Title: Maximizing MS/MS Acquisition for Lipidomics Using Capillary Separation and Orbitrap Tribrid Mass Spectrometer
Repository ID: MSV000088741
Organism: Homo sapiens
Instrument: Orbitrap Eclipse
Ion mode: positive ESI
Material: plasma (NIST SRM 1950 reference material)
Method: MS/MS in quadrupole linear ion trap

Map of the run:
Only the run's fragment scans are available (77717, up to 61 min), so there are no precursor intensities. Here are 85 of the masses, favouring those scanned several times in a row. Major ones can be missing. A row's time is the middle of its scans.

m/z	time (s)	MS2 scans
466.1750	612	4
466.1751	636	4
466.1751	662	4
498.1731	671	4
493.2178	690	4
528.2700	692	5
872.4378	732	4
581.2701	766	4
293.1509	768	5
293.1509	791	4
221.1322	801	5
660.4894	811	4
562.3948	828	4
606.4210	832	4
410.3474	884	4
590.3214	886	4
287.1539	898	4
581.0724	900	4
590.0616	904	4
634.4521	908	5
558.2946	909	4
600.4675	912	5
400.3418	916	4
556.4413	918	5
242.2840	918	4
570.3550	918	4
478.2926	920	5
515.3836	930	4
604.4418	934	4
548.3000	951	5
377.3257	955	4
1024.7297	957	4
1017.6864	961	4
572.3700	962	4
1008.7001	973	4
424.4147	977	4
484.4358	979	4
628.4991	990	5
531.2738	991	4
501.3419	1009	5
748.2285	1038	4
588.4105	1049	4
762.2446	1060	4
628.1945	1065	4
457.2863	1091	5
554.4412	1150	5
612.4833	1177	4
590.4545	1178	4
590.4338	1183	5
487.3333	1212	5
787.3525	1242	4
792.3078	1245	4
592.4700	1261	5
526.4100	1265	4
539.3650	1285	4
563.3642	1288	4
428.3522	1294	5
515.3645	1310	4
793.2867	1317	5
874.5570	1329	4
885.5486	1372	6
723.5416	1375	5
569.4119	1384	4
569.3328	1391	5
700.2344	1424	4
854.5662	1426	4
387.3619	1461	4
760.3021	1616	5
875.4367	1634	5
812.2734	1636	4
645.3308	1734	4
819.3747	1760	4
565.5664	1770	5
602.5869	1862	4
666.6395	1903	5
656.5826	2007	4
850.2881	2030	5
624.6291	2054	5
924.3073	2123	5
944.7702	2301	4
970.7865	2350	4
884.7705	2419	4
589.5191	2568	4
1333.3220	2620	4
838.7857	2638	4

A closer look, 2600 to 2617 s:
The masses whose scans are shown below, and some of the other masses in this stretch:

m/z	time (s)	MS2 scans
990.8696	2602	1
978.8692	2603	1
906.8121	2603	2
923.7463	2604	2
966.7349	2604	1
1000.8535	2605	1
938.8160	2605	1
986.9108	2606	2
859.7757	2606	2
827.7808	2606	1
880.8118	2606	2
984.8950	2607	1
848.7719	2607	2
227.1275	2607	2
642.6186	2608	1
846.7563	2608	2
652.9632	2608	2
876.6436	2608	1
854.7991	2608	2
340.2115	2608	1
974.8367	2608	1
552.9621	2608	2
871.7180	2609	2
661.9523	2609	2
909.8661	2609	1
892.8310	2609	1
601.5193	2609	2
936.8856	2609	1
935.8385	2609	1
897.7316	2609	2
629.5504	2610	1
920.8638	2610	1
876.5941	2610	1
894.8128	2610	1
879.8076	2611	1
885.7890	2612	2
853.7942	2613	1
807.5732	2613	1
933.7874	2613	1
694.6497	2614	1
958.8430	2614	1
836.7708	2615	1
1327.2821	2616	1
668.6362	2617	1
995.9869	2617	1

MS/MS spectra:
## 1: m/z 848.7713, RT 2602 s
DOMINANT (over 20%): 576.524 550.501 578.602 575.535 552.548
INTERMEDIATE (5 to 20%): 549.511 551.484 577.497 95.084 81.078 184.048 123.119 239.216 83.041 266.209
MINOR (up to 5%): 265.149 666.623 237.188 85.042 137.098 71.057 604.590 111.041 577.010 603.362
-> Tentative composition C53H102NO6+.

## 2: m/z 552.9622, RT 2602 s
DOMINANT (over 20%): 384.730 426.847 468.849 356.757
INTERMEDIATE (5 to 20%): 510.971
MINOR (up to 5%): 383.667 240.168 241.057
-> Likely inorganic or metal-containing ion. (p = 0.65)

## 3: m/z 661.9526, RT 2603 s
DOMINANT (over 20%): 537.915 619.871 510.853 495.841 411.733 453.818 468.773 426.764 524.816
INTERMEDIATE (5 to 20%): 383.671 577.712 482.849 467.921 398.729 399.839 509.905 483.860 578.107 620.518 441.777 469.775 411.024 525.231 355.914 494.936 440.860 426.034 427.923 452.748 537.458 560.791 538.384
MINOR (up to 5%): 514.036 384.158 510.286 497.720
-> Likely inorganic or metal-containing ion. (p = 0.65)

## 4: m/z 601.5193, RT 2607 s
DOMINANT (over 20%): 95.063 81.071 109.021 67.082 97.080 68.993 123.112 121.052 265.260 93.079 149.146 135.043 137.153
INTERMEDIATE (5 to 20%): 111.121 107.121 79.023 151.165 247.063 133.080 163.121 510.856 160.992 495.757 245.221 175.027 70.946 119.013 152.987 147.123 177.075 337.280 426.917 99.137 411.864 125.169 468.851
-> Tentative composition C39H69O4+.

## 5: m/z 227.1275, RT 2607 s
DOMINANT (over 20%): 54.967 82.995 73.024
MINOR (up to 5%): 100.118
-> Ion formula C12H19O4+; adduct and structure open. A better scan would help confirm this. Some main peaks are unassigned, so the spectrum may be mixed.

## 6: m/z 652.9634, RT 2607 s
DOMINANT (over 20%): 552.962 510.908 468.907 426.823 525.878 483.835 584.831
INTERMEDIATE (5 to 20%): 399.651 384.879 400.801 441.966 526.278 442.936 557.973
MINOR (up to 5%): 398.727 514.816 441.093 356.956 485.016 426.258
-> Likely inorganic or metal-containing ion. (p = 0.65)

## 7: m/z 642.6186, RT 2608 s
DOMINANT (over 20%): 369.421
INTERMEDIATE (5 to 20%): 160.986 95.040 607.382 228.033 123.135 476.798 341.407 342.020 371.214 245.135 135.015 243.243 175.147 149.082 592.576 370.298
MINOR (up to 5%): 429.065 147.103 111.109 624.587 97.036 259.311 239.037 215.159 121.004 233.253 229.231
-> Tentative composition C43H80NO2+. Some main peaks are unassigned, so the spectrum may be mixed.

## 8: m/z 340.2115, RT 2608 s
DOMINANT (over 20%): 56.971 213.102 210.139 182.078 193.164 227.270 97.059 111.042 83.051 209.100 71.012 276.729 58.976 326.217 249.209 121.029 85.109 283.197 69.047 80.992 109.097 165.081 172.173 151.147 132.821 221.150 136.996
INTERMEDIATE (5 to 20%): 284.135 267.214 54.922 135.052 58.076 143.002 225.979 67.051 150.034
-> Tentative composition C18H30NO5+. Some main peaks are unassigned, so the spectrum may be mixed.

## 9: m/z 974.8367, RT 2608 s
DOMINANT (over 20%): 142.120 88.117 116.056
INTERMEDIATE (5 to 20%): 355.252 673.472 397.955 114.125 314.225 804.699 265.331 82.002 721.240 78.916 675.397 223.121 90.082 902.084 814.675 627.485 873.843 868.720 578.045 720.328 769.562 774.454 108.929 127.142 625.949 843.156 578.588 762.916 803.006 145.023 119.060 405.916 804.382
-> Tentative composition C58H113NNaO8+. Another ion of the same compound would help confirm this. Some main peaks are unassigned, so the spectrum may be mixed.

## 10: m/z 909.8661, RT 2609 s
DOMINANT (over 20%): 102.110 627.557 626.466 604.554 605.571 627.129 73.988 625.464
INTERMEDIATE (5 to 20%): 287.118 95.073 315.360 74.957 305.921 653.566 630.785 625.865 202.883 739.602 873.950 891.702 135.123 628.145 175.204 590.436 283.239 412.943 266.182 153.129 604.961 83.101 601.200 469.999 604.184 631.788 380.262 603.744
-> Tentative composition C57H114NO6+. The selected precursor is its M+1 isotope peak.

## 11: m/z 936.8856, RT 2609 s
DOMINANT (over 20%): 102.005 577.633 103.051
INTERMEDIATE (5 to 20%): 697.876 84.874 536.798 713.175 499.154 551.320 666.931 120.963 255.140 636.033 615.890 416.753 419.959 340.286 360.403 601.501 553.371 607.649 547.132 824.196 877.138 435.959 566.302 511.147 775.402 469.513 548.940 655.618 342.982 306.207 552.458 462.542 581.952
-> Tentative composition C59H116NO6+. The selected precursor is its M+2 isotope peak.

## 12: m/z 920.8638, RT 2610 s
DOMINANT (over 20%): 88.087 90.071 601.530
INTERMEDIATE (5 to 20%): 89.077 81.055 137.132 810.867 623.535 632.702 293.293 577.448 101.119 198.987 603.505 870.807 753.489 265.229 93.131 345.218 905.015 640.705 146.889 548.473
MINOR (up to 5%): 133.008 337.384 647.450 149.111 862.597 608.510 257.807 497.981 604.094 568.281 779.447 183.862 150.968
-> Tentative composition C58H114NO6+.
Annotated peaks: m/z 137.132 C10H17+

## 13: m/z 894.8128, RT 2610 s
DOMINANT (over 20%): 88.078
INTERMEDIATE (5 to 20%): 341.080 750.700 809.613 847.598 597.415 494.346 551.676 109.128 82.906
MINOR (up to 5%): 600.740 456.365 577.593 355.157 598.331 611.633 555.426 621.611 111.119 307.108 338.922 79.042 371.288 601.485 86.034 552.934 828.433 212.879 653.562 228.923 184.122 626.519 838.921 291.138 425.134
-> Tentative composition C55H108NO7+. Some main peaks are unassigned, so the spectrum may be mixed.

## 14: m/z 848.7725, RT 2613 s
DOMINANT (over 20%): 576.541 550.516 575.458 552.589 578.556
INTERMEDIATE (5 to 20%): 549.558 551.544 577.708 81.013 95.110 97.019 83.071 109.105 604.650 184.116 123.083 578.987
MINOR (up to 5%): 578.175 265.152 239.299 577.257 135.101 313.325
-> Tentative composition C53H102NO6+. A better scan would help confirm this.

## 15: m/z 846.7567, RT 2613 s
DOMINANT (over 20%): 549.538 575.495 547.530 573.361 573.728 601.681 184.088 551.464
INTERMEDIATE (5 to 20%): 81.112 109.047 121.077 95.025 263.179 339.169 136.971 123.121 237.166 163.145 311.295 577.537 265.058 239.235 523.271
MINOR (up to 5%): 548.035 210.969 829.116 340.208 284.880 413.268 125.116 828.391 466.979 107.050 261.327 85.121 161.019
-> Tentative composition C53H100NO6+. A better scan would help confirm this.

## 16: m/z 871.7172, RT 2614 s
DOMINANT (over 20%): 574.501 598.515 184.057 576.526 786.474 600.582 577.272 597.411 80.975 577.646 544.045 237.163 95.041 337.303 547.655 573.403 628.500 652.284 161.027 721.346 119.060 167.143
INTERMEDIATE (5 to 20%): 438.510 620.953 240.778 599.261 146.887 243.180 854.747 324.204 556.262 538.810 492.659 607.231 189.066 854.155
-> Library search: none. No confident formula.

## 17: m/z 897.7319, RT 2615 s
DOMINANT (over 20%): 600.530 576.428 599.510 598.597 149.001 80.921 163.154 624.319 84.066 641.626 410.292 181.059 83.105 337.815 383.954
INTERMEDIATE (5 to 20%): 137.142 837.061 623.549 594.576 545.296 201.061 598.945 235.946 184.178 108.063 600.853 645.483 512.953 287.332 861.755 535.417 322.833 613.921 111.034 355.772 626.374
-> Tentative composition C55H102KO6+. Another ion of the same compound would help confirm this.

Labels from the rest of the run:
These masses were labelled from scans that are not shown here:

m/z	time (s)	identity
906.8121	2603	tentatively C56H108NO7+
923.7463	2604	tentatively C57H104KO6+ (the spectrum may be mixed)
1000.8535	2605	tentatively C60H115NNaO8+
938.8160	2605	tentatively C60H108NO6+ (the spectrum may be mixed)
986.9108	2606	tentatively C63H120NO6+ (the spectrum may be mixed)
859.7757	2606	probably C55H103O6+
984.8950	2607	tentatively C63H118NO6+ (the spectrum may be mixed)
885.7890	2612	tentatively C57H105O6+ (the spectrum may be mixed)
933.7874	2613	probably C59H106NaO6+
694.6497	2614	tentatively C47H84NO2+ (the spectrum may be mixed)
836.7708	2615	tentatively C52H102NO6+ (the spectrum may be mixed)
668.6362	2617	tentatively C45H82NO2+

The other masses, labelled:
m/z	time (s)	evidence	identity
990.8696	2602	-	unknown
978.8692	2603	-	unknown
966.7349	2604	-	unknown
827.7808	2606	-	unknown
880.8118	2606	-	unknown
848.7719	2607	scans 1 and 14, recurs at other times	tentatively C53H102NO6+ (perhaps background, or a peak's tail)
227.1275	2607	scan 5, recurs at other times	probably C12H19O4+ (the spectrum may be mixed) (perhaps background, or a peak's tail)
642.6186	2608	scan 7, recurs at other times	tentatively C43H80NO2+ (the spectrum may be mixed) (perhaps background, or a peak's tail)
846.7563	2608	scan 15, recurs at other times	tentatively C53H100NO6+ (perhaps background, or a peak's tail)
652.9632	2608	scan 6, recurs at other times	probably an inorganic or metal-containing ion (perhaps background, or a peak's tail)
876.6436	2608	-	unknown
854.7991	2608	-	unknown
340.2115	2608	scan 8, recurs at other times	tentatively C18H30NO5+ (the spectrum may be mixed) (perhaps background, or a peak's tail)
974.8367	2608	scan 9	tentatively C58H113NNaO8+ (the spectrum may be mixed)
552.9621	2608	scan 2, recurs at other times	probably an inorganic or metal-containing ion (perhaps background, or a peak's tail)
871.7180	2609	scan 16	unknown
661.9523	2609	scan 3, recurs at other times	probably an inorganic or metal-containing ion (perhaps background, or a peak's tail)
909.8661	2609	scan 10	perhaps an isotope peak of C57H114NO6+
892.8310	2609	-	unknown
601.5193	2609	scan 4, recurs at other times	tentatively C39H69O4+ (perhaps background, or a peak's tail)
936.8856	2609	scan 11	perhaps an isotope peak of C59H116NO6+
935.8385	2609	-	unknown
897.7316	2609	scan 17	tentatively C55H102KO6+
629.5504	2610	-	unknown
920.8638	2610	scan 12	tentatively C58H114NO6+
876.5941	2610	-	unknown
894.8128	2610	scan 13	tentatively C55H108NO7+ (the spectrum may be mixed)
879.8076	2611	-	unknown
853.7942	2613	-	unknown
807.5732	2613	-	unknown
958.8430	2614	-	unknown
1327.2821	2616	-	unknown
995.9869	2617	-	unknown